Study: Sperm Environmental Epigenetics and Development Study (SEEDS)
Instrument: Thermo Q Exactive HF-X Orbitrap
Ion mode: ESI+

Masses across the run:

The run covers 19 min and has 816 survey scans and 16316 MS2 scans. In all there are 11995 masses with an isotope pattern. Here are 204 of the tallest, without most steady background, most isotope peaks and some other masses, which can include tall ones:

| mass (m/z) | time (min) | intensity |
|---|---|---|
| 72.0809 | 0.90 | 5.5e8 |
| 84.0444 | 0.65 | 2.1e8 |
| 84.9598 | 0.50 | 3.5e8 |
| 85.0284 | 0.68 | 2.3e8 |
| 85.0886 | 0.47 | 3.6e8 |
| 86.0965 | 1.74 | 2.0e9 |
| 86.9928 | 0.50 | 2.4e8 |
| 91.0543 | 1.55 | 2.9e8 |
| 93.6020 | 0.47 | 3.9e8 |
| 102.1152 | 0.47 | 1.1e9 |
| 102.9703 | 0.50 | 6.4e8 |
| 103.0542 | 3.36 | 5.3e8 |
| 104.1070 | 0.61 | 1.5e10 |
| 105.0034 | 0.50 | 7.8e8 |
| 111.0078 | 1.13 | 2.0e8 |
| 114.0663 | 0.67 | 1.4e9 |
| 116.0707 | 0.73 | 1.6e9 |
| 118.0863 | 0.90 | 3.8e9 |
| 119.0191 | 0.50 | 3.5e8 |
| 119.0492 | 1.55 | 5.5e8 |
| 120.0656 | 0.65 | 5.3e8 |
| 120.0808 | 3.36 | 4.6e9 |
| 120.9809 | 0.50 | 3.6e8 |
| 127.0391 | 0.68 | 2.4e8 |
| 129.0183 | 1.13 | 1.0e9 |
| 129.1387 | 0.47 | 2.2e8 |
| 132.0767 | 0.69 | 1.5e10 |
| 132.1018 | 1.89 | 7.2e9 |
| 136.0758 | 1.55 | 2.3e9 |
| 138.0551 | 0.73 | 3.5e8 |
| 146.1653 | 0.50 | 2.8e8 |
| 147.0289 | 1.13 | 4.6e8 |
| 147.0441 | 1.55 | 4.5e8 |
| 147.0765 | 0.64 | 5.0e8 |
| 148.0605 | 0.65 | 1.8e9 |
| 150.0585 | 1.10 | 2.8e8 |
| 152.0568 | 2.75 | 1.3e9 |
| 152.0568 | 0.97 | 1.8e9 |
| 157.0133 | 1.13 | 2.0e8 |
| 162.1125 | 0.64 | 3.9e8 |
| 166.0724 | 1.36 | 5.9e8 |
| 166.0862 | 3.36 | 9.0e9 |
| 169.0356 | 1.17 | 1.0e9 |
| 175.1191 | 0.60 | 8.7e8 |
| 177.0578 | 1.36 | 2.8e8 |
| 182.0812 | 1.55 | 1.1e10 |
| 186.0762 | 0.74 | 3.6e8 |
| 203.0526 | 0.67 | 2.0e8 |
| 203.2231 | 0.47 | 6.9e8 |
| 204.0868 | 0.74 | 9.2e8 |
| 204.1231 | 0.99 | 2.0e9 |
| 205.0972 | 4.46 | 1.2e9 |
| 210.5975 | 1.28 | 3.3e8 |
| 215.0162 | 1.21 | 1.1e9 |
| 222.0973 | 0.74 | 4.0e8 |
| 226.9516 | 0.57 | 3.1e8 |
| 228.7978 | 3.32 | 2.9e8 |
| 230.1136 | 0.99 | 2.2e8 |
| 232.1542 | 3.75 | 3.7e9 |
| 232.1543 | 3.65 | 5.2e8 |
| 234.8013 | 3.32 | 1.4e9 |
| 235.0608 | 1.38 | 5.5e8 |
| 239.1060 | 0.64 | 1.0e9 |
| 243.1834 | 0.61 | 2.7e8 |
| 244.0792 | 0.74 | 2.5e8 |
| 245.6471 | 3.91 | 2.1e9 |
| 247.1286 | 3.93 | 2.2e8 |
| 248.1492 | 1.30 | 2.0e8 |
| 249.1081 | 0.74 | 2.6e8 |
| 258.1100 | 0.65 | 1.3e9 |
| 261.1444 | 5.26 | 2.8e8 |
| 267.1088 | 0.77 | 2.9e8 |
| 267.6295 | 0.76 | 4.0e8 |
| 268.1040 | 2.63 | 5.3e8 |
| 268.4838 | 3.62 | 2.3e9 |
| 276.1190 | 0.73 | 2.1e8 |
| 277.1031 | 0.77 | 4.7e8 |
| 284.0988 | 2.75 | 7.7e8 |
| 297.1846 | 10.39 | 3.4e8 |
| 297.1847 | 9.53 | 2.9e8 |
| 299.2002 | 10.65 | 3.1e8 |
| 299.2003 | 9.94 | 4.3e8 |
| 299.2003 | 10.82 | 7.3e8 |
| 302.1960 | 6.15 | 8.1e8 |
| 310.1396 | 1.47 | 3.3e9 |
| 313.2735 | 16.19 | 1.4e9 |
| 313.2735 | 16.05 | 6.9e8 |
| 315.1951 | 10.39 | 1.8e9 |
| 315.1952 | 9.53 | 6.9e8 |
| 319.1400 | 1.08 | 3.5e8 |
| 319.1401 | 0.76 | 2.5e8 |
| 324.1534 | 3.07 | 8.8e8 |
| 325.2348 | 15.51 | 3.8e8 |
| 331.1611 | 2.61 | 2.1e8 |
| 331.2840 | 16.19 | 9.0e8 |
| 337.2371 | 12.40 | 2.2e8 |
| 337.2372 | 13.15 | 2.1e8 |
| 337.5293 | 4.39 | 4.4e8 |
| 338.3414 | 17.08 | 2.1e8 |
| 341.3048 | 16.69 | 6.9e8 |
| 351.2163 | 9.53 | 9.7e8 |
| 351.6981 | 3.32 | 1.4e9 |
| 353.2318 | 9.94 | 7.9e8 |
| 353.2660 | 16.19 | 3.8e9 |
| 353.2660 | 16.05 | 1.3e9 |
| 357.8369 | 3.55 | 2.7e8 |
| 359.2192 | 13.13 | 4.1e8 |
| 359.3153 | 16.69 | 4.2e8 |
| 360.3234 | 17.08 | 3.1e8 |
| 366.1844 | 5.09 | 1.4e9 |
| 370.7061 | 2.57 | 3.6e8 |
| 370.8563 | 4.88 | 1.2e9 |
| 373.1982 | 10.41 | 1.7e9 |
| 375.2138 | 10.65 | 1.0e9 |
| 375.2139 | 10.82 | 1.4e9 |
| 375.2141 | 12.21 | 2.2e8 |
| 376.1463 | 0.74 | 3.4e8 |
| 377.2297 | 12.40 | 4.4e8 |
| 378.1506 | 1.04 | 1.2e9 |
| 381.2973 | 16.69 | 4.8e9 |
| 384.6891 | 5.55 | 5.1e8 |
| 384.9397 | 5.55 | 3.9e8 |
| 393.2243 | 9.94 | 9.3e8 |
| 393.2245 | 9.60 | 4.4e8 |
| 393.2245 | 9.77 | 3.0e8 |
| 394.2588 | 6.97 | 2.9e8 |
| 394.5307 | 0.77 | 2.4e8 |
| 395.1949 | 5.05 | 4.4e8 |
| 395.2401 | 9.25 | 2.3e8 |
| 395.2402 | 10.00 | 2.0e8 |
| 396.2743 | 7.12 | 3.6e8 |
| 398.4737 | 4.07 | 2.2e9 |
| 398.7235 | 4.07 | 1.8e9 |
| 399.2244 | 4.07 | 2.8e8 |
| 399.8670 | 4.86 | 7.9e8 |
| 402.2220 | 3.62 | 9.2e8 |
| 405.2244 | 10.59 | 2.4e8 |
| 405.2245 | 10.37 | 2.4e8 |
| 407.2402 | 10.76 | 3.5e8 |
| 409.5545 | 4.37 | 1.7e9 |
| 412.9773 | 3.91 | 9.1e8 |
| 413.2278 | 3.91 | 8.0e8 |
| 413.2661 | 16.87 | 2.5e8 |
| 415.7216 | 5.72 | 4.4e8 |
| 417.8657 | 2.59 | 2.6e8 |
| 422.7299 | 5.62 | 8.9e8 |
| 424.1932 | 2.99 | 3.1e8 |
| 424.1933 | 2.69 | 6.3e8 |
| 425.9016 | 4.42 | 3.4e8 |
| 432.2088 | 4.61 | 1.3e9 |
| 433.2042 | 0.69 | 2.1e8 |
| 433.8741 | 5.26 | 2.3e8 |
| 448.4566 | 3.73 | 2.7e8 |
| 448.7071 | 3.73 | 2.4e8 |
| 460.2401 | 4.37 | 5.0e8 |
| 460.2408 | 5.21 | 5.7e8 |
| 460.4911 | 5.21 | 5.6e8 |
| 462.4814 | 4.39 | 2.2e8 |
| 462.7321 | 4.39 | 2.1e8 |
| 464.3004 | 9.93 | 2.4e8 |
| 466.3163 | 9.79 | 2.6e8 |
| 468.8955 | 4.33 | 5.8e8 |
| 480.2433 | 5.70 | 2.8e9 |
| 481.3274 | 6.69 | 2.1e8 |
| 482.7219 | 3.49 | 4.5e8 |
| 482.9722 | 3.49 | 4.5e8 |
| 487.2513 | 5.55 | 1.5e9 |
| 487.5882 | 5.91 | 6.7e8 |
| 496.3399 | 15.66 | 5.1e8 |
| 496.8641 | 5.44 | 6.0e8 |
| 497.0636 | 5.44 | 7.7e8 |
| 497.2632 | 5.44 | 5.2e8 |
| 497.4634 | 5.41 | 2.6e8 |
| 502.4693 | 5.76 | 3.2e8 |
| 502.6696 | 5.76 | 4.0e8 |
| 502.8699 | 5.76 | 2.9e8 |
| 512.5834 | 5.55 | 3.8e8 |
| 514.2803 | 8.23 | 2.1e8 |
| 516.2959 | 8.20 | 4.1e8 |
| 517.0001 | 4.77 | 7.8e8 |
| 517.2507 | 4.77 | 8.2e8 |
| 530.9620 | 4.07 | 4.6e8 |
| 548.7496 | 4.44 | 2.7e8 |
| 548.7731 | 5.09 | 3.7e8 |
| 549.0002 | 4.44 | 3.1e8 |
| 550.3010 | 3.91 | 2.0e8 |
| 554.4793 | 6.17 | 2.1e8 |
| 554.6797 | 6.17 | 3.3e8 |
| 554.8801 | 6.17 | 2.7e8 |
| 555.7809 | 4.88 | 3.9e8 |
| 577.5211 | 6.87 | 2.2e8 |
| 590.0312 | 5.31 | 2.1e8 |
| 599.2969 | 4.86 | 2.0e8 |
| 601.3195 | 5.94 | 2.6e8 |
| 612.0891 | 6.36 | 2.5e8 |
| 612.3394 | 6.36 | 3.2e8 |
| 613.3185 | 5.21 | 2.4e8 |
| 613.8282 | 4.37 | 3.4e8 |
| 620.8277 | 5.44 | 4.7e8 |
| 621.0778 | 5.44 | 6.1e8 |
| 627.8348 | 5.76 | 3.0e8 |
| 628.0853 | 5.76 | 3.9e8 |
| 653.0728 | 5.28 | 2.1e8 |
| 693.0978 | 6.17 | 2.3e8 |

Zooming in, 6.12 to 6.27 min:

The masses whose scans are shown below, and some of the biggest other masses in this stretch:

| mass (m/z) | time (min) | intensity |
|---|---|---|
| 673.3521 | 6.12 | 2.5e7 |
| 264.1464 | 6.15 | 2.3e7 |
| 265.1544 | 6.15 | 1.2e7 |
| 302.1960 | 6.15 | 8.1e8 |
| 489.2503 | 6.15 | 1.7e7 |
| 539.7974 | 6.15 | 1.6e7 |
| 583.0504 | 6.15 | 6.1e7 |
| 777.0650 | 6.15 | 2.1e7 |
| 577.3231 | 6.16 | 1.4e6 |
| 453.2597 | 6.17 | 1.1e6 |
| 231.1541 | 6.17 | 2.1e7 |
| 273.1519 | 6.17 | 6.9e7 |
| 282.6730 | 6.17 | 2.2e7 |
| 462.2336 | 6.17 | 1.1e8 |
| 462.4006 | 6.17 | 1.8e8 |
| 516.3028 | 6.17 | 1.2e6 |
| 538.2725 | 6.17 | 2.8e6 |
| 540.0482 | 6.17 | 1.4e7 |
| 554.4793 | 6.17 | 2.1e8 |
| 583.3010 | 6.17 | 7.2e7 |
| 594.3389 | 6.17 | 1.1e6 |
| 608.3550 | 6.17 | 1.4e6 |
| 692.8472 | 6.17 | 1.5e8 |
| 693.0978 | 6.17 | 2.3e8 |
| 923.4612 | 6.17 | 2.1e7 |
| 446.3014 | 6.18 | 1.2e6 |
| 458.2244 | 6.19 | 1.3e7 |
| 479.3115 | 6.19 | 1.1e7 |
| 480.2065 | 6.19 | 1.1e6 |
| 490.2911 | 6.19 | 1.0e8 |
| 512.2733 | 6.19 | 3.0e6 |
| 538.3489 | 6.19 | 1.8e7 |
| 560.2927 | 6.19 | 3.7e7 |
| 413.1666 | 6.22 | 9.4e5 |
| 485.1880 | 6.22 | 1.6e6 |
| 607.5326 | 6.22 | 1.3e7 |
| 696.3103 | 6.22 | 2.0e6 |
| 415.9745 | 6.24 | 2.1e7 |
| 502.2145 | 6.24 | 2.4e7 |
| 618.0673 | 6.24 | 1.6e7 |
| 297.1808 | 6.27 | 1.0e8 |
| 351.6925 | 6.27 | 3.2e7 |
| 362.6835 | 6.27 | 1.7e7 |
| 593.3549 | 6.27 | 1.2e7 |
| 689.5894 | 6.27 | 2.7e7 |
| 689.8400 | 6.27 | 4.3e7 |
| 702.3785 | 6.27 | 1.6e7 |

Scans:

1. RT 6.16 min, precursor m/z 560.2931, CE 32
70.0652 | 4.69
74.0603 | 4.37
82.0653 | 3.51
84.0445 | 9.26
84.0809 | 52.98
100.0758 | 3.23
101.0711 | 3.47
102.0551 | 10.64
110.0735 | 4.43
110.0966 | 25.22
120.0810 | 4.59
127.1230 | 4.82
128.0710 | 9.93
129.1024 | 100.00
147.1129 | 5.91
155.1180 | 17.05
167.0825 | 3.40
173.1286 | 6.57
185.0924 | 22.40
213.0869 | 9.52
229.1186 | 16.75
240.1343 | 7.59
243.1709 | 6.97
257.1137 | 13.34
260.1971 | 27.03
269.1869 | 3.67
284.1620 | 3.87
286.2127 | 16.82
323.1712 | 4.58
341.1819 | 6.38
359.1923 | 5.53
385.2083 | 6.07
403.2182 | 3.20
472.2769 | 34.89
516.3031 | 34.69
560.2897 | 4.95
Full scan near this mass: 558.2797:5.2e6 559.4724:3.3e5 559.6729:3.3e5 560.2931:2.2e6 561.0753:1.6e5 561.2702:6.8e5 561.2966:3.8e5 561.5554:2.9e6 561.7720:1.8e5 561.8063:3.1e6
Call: Ion C24H42N5O10+, likely [M+H]+ of C24H41N5O10; structure open. A better scan would help confirm this.
Assigned peaks:
560.2897 C24H42N5O10+ (precursor)
516.3031 C23H42N5O8+ (loss of CO2)
472.2769 C21H38N5O7+ (loss of C3H4O3)
286.2127 C14H28N3O3+
260.1971 C12H26N3O3+
257.1137 C11H17N2O5+
243.1709 C12H23N2O3+
240.1343 C11H18N3O3+
229.1186 C10H17N2O4+
213.0869 C9H13N2O4+
185.0924 C8H13N2O3+
173.1286 C8H17N2O2+
155.1180 C8H15N2O+
147.1129 C6H15N2O2+
129.1024 C6H13N2O+
128.0710 C6H10NO2+
127.1230 C7H15N2+
120.0810 C8H10N+
110.0966 C7H12N+
102.0551 C4H8NO2+
84.0809 C5H10N+
84.0445 C4H6NO+
74.0603 C3H8NO+
70.0652 C4H8N+

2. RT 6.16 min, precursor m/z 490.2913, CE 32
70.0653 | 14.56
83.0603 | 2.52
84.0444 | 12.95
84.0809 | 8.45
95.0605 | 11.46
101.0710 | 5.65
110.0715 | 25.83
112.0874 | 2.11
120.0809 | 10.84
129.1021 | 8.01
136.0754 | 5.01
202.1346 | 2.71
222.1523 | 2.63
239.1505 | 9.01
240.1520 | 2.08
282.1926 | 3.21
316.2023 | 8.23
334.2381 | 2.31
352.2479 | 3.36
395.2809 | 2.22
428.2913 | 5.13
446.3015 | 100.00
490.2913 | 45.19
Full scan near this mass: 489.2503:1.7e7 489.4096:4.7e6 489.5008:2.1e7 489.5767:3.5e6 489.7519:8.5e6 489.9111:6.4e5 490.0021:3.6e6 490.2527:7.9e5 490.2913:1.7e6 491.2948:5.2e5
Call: Best ion formula, uncertain: C26H40N3O6+. The spectrum may be mixed.
Assigned peaks:
490.2913 C26H40N3O6+ (precursor)
446.3015 C25H40N3O4+ (loss of CO2)
428.2913 C25H38N3O3+ (loss of CH2O3)
316.2023 C18H26N3O2+
136.0754 C8H10NO+
129.1021 C6H13N2O+
120.0809 C8H10N+
110.0715 C5H8N3+
101.0710 C4H9N2O+
95.0605 C5H7N2+
84.0809 C5H10N+
84.0444 C4H6NO+
70.0653 C4H8N+

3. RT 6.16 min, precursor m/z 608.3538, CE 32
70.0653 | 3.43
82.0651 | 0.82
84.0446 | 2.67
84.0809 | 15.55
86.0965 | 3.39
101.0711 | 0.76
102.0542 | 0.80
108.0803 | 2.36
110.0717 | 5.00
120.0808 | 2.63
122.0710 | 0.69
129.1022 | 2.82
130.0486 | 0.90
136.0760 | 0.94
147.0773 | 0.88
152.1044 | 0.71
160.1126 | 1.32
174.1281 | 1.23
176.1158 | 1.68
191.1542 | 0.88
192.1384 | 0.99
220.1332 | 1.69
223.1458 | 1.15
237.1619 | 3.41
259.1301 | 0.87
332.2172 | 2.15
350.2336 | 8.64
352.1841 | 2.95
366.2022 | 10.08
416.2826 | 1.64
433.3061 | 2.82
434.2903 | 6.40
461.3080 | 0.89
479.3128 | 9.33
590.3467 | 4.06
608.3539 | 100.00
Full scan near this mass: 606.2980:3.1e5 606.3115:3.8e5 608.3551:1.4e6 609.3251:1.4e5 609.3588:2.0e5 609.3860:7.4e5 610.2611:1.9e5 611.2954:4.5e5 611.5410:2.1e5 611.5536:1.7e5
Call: Neutral losses: C5H7NO3 to 479.3128. Tentative formulas, best first: C31H50N3O9+ 0.76. The first would be C31H49N3O9 as [M+H]+. If C31H50N3O9+: assigned product ions: 479.3128 C26H43N2O6+, 434.2903 C25H40NO5+, 433.3061 C25H41N2O4+, 366.2022 C18H28N3O5+, 350.2336 C20H32NO4+, 332.2172 C15H30N3O5+, 259.1301 C11H19N2O5+, 220.1332 C13H18NO2+, 192.1384 C12H18NO+, 191.1542 C12H19N2+, 174.1281 C12H16N+, 160.1126 C11H14N+, 147.0773 C5H11N2O3+, 136.0760 C8H10NO+, 129.1022 C6H13N2O+, 122.0710 C6H8N3+, 120.0808 C8H10N+, 110.0717 C5H8N3+, 108.0803 C7H10N+, 102.0542 C4H8NO2+, 101.0711 C4H9N2O+, 86.0965 C5H12N+, 84.0809 C5H10N+, 84.0446 C4H6NO+, 82.0651 C5H8N+, 70.0653 C4H8N+.

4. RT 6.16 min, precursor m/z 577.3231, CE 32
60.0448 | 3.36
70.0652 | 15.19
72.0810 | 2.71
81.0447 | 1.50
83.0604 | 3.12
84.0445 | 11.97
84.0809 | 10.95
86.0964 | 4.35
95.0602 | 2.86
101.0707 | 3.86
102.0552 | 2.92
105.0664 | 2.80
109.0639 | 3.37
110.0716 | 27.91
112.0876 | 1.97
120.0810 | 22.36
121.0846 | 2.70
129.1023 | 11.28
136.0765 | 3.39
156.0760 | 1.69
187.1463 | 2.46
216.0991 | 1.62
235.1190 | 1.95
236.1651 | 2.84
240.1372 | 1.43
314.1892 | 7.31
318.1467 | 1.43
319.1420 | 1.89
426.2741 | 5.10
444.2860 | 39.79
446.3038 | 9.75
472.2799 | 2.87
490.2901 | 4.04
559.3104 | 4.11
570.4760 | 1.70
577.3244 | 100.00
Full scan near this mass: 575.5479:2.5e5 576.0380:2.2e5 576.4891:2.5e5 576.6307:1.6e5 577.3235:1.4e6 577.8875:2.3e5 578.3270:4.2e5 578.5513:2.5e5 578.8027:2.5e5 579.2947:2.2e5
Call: Small ions: 129.1023 C6H13N2O+, 120.0810 C8H10N+, 110.0716 C5H8N3+, 105.0664 C3H9N2O2+, 102.0552 C4H8NO2+, 101.0707 C4H9N2O+, 95.0602 C5H7N2+, 86.0964 C5H12N+, 84.0809 C5H10N+, 84.0445 C4H6NO+, 83.0604 C4H7N2+, 72.0810 C4H10N+, 70.0652 C4H8N+, 60.0448 C2H6NO+. Commonly read as 120.0810 (phenylalanine immonium), 110.0716 (histidine immonium), 84.0809 (lysine or pipecolate immonium), though other structures fit.

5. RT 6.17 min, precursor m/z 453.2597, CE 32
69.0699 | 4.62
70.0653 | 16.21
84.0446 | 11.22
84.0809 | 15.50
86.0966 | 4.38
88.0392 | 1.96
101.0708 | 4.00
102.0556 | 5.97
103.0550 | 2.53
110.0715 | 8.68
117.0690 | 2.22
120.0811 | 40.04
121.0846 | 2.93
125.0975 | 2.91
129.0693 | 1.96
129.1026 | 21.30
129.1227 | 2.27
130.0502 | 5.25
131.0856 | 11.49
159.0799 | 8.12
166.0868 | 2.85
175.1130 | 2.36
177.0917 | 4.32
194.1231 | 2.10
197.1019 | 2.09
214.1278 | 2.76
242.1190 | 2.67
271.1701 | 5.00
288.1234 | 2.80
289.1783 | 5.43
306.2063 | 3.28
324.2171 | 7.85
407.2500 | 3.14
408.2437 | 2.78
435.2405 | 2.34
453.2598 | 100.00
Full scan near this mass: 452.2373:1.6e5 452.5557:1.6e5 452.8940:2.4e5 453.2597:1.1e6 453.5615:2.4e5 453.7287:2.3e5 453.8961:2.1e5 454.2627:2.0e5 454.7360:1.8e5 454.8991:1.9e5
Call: Small ions: 166.0868 C9H12NO2+, 131.0856 C10H11+, 130.0502 C5H8NO3+, 129.1026 C6H13N2O+, 120.0811 C8H10N+, 110.0715 C5H8N3+, 102.0556 C4H8NO2+, 101.0708 C4H9N2O+, 86.0966 C5H12N+, 84.0809 C5H10N+, 84.0446 C4H6NO+, 70.0653 C4H8N+, 69.0699 C5H9+. Commonly read as 120.0811 (phenylalanine immonium), 110.0715 (histidine immonium), 84.0809 (lysine or pipecolate immonium), though other structures fit. The spectrum may be mixed.

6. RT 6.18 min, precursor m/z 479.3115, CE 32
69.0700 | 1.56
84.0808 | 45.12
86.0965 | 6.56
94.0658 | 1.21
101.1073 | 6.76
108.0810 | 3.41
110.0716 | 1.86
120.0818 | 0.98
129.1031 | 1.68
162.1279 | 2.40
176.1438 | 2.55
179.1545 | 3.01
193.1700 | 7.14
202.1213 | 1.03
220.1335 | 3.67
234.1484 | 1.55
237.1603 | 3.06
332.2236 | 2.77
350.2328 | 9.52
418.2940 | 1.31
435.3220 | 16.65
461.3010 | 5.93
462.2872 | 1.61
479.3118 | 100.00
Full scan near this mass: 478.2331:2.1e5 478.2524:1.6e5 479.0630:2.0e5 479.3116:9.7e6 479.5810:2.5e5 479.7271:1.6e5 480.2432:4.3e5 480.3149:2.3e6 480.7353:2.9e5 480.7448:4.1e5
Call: Ion formula C26H43N2O6+; adduct and structure open.
Assigned peaks:
479.3118 C26H43N2O6+ (precursor)
461.3010 C26H41N2O5+ (loss of H2O)
435.3220 C25H43N2O4+ (loss of CO2)
350.2328 C20H32NO4+
237.1603 C13H21N2O2+
220.1335 C13H18NO2+
193.1700 C12H21N2+
179.1545 C11H19N2+
176.1438 C12H18N+
162.1279 C11H16N+
108.0810 C7H10N+
101.1073 C5H13N2+
86.0965 C5H12N+
84.0808 C5H10N+

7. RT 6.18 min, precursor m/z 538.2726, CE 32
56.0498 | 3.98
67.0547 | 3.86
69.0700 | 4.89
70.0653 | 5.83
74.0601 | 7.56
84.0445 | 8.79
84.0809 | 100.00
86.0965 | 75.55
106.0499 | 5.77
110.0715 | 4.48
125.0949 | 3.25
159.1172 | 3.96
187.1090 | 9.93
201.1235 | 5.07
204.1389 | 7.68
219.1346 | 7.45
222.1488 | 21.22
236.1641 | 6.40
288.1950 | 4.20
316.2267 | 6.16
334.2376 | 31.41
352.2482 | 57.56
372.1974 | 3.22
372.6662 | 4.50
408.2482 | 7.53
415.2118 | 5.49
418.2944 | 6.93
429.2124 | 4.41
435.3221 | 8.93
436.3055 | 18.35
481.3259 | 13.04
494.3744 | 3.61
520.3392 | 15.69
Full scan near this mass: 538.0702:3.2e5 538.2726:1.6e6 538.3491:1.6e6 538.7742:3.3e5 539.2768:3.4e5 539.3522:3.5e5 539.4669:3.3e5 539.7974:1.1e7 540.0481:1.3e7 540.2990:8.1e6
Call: Small ions: 106.0499 C3H8NO3+, 86.0965 C5H12N+, 84.0809 C5H10N+, 84.0445 C4H6NO+, 74.0601 C3H8NO+, 70.0653 C4H8N+. Commonly read as 86.0965 (leucine or isoleucine immonium), 84.0809 (lysine or pipecolate immonium), though other structures fit. The spectrum may be mixed.

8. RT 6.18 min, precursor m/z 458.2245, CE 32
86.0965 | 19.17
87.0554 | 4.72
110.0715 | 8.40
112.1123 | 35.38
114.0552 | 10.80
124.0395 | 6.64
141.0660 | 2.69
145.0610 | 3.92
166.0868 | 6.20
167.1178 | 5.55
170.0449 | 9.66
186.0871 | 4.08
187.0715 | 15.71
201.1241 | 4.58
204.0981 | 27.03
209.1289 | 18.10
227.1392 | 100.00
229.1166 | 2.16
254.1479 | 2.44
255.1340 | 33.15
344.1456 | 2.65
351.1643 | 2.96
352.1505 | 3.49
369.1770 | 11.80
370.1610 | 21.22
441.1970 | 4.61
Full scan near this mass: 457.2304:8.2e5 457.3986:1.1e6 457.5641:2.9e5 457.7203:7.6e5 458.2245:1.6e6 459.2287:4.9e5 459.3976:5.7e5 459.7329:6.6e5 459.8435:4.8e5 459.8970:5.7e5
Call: Ion C19H32N5O8+, likely [M+H]+ of C19H31N5O8; structure open.
Assigned peaks:
441.1970 C19H29N4O8+ (loss of NH3)
370.1610 C16H24N3O7+ (loss of C3H8N2O)
369.1770 C16H25N4O6+ (loss of C3H7NO2)
255.1340 C12H19N2O4+
227.1392 C11H19N2O3+
209.1289 C11H17N2O2+
204.0981 C7H14N3O4+
201.1241 C9H17N2O3+
187.0715 C7H11N2O4+
186.0871 C7H12N3O3+
170.0449 C7H8NO4+
167.1178 C9H15N2O+
166.0868 C9H12NO2+
124.0395 C6H6NO2+
114.0552 C5H8NO2+
112.1123 C7H14N+
110.0715 C5H8N3+
87.0554 C3H7N2O+
86.0965 C5H12N+

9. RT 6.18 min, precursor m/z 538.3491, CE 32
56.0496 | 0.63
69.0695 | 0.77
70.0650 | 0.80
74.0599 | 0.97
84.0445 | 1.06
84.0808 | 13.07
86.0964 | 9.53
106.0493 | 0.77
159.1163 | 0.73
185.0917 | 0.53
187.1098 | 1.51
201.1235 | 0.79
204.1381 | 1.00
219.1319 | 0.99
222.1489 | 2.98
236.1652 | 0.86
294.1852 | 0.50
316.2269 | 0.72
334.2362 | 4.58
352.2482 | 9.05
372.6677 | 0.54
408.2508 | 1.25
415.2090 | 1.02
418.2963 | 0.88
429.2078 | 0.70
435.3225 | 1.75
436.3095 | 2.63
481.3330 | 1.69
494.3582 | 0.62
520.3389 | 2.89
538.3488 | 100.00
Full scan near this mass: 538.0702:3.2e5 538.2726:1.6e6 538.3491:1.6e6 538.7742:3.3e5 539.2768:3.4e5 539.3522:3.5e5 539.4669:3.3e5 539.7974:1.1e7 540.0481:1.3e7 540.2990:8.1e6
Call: Best ion formula, uncertain: C28H48N3O7+. The spectrum may be mixed.
Assigned peaks:
538.3488 C28H48N3O7+ (precursor)
520.3389 C28H46N3O6+ (loss of H2O)
494.3582 C27H48N3O5+ (loss of CO2)
435.3225 C25H43N2O4+
418.2963 C25H40NO4+
352.2482 C20H34NO4+
316.2269 C20H30NO2+
236.1652 C14H22NO2+
222.1489 C13H20NO2+
204.1381 C13H18NO+
201.1235 C9H17N2O3+
187.1098 C11H13N3+•
185.0917 C8H13N2O3+
159.1163 C12H15+
106.0493 C3H8NO3+
86.0964 C5H12N+
84.0808 C5H10N+
84.0445 C4H6NO+
74.0599 C3H8NO+
70.0650 C4H8N+
69.0695 C5H9+
56.0496 C3H6N+

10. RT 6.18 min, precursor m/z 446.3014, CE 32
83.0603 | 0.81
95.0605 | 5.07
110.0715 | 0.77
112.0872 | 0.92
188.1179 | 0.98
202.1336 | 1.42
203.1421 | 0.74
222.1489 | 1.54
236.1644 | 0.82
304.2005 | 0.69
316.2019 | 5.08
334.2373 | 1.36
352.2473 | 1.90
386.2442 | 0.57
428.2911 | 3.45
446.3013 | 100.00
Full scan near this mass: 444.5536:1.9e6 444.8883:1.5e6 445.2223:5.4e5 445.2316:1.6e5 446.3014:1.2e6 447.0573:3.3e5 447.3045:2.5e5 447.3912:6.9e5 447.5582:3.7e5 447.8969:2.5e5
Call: Best ion formula, uncertain: C25H40N3O4+.
Assigned peaks:
446.3013 C25H40N3O4+ (precursor)
428.2911 C25H38N3O3+ (loss of H2O)
386.2442 C22H32N3O3+ (loss of C3H8O)
352.2473 C20H34NO4+ (loss of C5H6N2)
334.2373 C20H32NO3+
316.2019 C18H26N3O2+
236.1644 C14H22NO2+
222.1489 C13H20NO2+
203.1421 C12H17N3+•
202.1336 C12H16N3+
188.1179 C11H14N3+
112.0872 C5H10N3+
110.0715 C5H8N3+
95.0605 C5H7N2+
83.0603 C4H7N2+

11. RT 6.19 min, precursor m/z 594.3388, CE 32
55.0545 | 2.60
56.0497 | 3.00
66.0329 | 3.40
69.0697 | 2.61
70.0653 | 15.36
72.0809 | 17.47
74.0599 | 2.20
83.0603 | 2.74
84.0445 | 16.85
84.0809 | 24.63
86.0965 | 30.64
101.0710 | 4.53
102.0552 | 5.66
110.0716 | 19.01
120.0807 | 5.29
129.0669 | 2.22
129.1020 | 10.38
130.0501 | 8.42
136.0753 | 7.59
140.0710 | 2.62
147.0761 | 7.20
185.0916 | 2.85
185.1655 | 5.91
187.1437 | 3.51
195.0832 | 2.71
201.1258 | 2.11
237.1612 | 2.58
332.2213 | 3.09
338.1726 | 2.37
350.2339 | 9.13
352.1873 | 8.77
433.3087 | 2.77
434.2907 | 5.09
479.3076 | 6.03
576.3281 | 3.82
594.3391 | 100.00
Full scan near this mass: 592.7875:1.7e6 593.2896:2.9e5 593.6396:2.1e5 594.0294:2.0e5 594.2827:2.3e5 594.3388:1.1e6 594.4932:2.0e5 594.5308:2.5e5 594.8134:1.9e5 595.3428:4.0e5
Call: Tentative formulas, best first: C30H48N3O9+ 0.84. The first would be C30H47N3O9 as [M+H]+. If C30H48N3O9+: fragments: 576.3281 C30H46N3O8+, 434.2907 C25H40NO5+, 352.1873 C17H26N3O5+, 350.2339 C20H32NO4+, 332.2213 C20H30NO3+, 187.1437 C9H19N2O2+, 185.1655 C10H21N2O+, 185.0916 C8H13N2O3+, 147.0761 C5H11N2O3+, 140.0710 C7H10NO2+, 136.0753 C8H10NO+, 130.0501 C5H8NO3+, 129.1020 C6H13N2O+, 129.0669 C5H9N2O2+, 120.0807 C8H10N+, 110.0716 C5H8N3+, 102.0552 C4H8NO2+, 101.0710 C4H9N2O+, 86.0965 C5H12N+, 84.0809 C5H10N+, 84.0445 C4H6NO+, 83.0603 C4H7N2+, 74.0599 C3H8NO+, 72.0809 C4H10N+, 70.0653 C4H8N+, 69.0697 C5H9+, 56.0497 C3H6N+, 55.0545 C4H7+. The spectrum may be mixed.

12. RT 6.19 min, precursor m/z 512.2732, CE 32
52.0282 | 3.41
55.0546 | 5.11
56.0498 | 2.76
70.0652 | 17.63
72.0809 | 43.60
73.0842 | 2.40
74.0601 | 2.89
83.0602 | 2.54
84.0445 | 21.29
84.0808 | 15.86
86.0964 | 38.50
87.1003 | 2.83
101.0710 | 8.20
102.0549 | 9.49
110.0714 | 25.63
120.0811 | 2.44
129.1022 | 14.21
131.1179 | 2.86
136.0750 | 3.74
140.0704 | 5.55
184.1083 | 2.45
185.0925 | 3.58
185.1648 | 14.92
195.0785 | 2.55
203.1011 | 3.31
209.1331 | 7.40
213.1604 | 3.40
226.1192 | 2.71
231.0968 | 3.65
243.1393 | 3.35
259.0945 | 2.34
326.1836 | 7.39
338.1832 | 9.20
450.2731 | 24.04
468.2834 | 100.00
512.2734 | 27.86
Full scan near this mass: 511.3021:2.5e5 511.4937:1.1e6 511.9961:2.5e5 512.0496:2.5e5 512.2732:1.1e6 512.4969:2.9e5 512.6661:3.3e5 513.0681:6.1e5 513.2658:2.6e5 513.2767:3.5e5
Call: Best ion formula, uncertain: C23H38N5O8+. Another ion of the same compound would help confirm this. The spectrum may be mixed.
Assigned peaks:
512.2734 C23H38N5O8+ (precursor)
468.2834 C22H38N5O6+ (loss of CO2)
450.2731 C22H36N5O5+ (loss of CH2O3)
338.1832 C15H24N5O4+
209.1331 C16H17+
185.1648 C10H21N2O+
140.0704 C7H10NO2+
129.1022 C6H13N2O+
110.0714 C5H8N3+
102.0549 C4H8NO2+
101.0710 C4H9N2O+
86.0964 C5H12N+
84.0808 C5H10N+
84.0445 C4H6NO+
72.0809 C4H10N+
70.0652 C4H8N+
55.0546 C4H7+

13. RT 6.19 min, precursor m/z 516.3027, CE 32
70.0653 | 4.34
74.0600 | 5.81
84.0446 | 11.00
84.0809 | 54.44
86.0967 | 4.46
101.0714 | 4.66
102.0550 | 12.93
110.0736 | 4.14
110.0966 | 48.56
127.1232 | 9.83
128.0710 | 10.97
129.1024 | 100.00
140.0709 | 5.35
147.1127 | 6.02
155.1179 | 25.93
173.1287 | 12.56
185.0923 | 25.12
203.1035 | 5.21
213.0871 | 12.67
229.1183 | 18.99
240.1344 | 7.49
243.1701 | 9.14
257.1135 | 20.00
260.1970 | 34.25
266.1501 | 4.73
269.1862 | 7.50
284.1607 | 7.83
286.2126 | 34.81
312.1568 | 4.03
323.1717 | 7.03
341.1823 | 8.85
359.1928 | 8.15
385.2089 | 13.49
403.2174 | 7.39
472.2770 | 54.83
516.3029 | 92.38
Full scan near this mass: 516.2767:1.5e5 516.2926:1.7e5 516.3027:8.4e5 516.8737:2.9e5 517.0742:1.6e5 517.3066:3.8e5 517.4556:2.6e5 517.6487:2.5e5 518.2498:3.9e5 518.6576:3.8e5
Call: Elutes with scan 1, whose fragments include this mass, so it may be a piece formed before the scan. Going by this scan only: Best ion formula, uncertain: C23H42N5O8+.
Assigned peaks:
516.3029 C23H42N5O8+ (precursor)
472.2770 C21H38N5O7+ (loss of C2H4O)
385.2089 C17H29N4O6+
359.1928 C15H27N4O6+
341.1823 C15H25N4O5+
323.1717 C15H23N4O4+
286.2126 C14H28N3O3+
284.1607 C13H22N3O4+
269.1862 C14H25N2O3+
266.1501 C13H20N3O3+
260.1970 C12H26N3O3+
257.1135 C11H17N2O5+
243.1701 C12H23N2O3+
240.1344 C11H18N3O3+
229.1183 C10H17N2O4+
213.0871 C9H13N2O4+
203.1035 C8H15N2O4+
185.0923 C8H13N2O3+
173.1287 C8H17N2O2+
155.1179 C8H15N2O+
147.1127 C6H15N2O2+
140.0709 C7H10NO2+
129.1024 C6H13N2O+
128.0710 C6H10NO2+
127.1232 C7H15N2+
110.0966 C7H12N+
102.0550 C4H8NO2+
101.0714 C4H9N2O+
86.0967 C5H12N+
84.0809 C5H10N+
84.0446 C4H6NO+
74.0600 C3H8NO+
70.0653 C4H8N+

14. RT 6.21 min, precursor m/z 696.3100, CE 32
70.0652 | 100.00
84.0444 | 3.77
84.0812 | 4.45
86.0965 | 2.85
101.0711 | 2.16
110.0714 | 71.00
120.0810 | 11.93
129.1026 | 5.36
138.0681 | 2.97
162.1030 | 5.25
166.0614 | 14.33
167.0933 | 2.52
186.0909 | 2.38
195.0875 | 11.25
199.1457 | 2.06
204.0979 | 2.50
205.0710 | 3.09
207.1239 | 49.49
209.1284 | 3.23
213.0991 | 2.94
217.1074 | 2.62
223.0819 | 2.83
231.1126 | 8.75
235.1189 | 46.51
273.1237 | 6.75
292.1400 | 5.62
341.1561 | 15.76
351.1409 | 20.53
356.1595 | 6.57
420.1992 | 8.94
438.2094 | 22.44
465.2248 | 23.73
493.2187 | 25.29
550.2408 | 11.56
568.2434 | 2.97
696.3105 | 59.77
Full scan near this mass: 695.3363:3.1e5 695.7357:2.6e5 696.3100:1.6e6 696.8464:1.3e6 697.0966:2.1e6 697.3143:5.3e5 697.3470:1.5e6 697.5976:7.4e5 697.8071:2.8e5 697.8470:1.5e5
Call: Ion C32H42N9O9+, likely [M+H]+ of C32H41N9O9; structure open. Likely class: Polypeptides.
Assigned peaks:
696.3105 C32H42N9O9+ (precursor)
550.2408 C27H32N7O6+
438.2094 C18H28N7O6+
273.1237 C15H17N2O3+
235.1189 C11H15N4O2+
231.1126 C13H15N2O2+
207.1239 C10H15N4O+
195.0875 C8H11N4O2+
166.0614 C7H8N3O2+
162.1030 C9H12N3+
129.1026 C6H13N2O+
120.0810 C8H10N+
110.0714 C5H8N3+
84.0812 C5H10N+
70.0652 C4H8N+
Candidates for C32H41N9O9 [M+H]+, with the chance of each:
NC(=O)CCC(NC(=O)CNC(=O)C(Cc1cnc[nH]1)NC(=O)C1CCCN1C(=O)C(Cc1ccccc1)NC(=O)C1CCC(=O)N1)C(=O)O (in silico) 21%
other 79%

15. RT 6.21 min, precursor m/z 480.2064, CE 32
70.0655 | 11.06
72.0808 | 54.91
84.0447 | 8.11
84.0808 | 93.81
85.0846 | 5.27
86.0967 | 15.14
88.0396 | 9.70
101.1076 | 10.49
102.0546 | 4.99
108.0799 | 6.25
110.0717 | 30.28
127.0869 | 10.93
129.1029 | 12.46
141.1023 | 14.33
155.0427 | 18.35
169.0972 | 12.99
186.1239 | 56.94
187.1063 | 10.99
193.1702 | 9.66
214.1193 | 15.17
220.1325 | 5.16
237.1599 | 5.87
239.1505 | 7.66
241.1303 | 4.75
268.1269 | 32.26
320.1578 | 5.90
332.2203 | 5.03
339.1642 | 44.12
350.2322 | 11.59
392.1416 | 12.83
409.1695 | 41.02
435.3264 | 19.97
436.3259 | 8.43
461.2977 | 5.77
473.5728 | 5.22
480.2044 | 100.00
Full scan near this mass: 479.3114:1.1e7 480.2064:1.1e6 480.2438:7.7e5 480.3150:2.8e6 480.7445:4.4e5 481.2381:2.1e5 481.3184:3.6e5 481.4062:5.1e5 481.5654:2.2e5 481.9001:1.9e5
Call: Appears at about the same time as scan 8, and the two masses fit one molecule, C19H31N5O8, as [M+H]+ there and [M+Na]+ here. That would make the ion C19H31N5NaO8+.
Assigned peaks:
480.2044 C19H31N5NaO8+ (precursor)
409.1695 C16H26N4NaO7+ (loss of C3H5NO)
350.2322 C18H30N4O3+•
339.1642 C13H24N4NaO5+
268.1269 C10H19N3NaO4+
241.1303 C10H17N4O3+
239.1505 C11H19N4O2+
237.1599 C13H21N2O2+
220.1325 C13H18NO2+
214.1193 C9H16N3O3+
193.1702 C12H21N2+
186.1239 C8H16N3O2+
169.0972 C8H13N2O2+
155.0427 C4H8N2NaO3+
141.1023 C7H13N2O+
129.1029 C6H13N2O+
127.0869 C6H11N2O+
110.0717 C5H8N3+
108.0799 C7H10N+
102.0546 C4H8NO2+
101.1076 C5H13N2+
88.0396 C3H6NO2+
86.0967 C5H12N+
84.0808 C5H10N+
84.0447 C4H6NO+
72.0808 C4H10N+
70.0655 C4H8N+

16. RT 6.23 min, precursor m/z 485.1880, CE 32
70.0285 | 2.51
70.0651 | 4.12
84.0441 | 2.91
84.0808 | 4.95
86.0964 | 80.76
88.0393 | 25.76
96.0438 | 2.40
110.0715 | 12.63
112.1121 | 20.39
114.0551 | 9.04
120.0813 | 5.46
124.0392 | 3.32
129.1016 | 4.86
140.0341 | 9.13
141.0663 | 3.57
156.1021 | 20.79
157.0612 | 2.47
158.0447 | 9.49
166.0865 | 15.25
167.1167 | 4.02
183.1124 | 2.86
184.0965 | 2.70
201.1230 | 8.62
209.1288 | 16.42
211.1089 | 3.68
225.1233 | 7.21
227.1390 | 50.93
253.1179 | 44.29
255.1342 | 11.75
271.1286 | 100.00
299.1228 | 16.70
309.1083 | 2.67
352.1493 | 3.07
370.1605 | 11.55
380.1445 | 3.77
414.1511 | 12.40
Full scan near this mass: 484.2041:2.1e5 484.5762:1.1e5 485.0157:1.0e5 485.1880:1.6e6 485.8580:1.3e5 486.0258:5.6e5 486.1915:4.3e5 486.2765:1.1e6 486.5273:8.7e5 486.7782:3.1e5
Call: Best ion formula, uncertain: C20H29N4O10+. Another ion of the same compound would help confirm this.
Assigned peaks:
414.1511 C17H24N3O9+ (loss of C3H5NO)
370.1605 C16H24N3O7+
271.1286 C12H19N2O5+
255.1342 C12H19N2O4+
253.1179 C12H17N2O4+
227.1390 C11H19N2O3+
225.1233 C11H17N2O3+
209.1288 C11H17N2O2+
201.1230 C9H17N2O3+
166.0865 C9H12NO2+
158.0447 C6H8NO4+
156.1021 C8H14NO2+
140.0341 C6H6NO3+
129.1016 C6H13N2O+
120.0813 C8H10N+
114.0551 C5H8NO2+
112.1121 C7H14N+
110.0715 C5H8N3+
88.0393 C3H6NO2+
86.0964 C5H12N+
84.0808 C5H10N+
70.0651 C4H8N+

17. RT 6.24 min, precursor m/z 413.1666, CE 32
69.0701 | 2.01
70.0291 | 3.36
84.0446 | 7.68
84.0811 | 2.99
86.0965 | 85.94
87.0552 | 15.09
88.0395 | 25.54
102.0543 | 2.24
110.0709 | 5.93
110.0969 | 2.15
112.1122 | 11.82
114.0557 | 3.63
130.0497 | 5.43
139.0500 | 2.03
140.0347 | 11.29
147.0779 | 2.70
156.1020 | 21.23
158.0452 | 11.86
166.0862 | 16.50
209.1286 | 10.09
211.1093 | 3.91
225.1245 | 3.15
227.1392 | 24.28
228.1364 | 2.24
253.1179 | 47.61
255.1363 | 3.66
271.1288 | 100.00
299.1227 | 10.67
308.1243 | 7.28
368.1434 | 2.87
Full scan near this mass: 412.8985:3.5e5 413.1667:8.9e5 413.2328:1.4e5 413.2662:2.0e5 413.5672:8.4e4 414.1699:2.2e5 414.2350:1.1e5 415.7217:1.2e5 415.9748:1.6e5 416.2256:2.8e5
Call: Best ion formula, uncertain: C17H25N4O8+.
Assigned peaks:
308.1243 C14H18N3O5+
271.1288 C12H19N2O5+
253.1179 C12H17N2O4+
227.1392 C11H19N2O3+
209.1286 C11H17N2O2+
166.0862 C9H12NO2+
158.0452 C6H8NO4+
156.1020 C8H14NO2+
140.0347 C6H6NO3+
130.0497 C5H8NO3+
112.1122 C7H14N+
110.0709 C5H8N3+
88.0395 C3H6NO2+
87.0552 C3H7N2O+
86.0965 C5H12N+
84.0446 C4H6NO+

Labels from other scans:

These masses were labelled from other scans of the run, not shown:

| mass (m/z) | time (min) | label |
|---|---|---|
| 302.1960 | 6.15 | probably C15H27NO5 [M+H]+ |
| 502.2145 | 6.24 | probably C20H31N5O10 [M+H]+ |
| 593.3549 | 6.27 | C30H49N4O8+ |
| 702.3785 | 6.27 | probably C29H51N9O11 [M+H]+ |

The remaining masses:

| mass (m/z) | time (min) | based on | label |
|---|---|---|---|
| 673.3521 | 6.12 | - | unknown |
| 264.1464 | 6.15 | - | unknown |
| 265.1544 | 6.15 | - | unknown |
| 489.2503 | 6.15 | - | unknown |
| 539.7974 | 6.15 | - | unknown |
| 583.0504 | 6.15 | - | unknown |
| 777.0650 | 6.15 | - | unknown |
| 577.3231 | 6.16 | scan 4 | unknown |
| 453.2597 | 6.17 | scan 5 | unknown |
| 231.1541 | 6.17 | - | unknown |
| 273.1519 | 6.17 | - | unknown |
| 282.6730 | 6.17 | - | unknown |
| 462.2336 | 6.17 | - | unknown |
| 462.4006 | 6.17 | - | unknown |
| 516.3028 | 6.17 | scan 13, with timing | C23H42N5O8+, probably an in-source fragment of the molecule that gives 560.2927 (C24H41N5O10) |
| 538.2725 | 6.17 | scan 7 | unknown |
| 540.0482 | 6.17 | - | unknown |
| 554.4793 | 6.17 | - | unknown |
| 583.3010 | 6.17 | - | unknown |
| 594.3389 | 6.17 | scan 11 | unknown |
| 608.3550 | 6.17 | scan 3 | unknown |
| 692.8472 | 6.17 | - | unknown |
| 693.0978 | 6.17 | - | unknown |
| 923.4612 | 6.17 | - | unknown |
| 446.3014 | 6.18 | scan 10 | tentatively C25H40N3O4+ |
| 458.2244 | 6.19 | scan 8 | probably C19H31N5O8 [M+H]+ |
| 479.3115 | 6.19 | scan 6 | C26H43N2O6+ |
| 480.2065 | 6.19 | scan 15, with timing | probably [M+Na]+ of the molecule that gives 458.2244 (C19H31N5O8) |
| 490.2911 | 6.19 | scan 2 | tentatively C26H40N3O6+ (the spectrum may be mixed) |
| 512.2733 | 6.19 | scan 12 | tentatively C23H38N5O8+ (the spectrum may be mixed) |
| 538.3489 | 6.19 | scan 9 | tentatively C28H48N3O7+ (the spectrum may be mixed) |
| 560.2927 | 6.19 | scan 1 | probably C24H41N5O10 [M+H]+ |
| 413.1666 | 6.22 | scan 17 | tentatively C17H25N4O8+ |
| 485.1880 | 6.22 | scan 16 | tentatively C20H29N4O10+ |
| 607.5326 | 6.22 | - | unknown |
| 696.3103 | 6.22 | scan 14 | probably C32H41N9O9 [M+H]+ |
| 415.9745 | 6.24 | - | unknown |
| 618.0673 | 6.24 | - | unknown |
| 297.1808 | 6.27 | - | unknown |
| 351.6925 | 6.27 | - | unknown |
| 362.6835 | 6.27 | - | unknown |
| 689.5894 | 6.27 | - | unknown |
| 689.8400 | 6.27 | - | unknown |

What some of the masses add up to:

- At 6.19 min, 2 masses probably come from one molecule, C24H41N5O10: 560.2927 [M+H]+ and 516.3028 fragment.
- At 6.19 min, 2 masses probably come from one molecule, C19H31N5O8: 458.2244 [M+H]+ and 480.2065 [M+Na]+.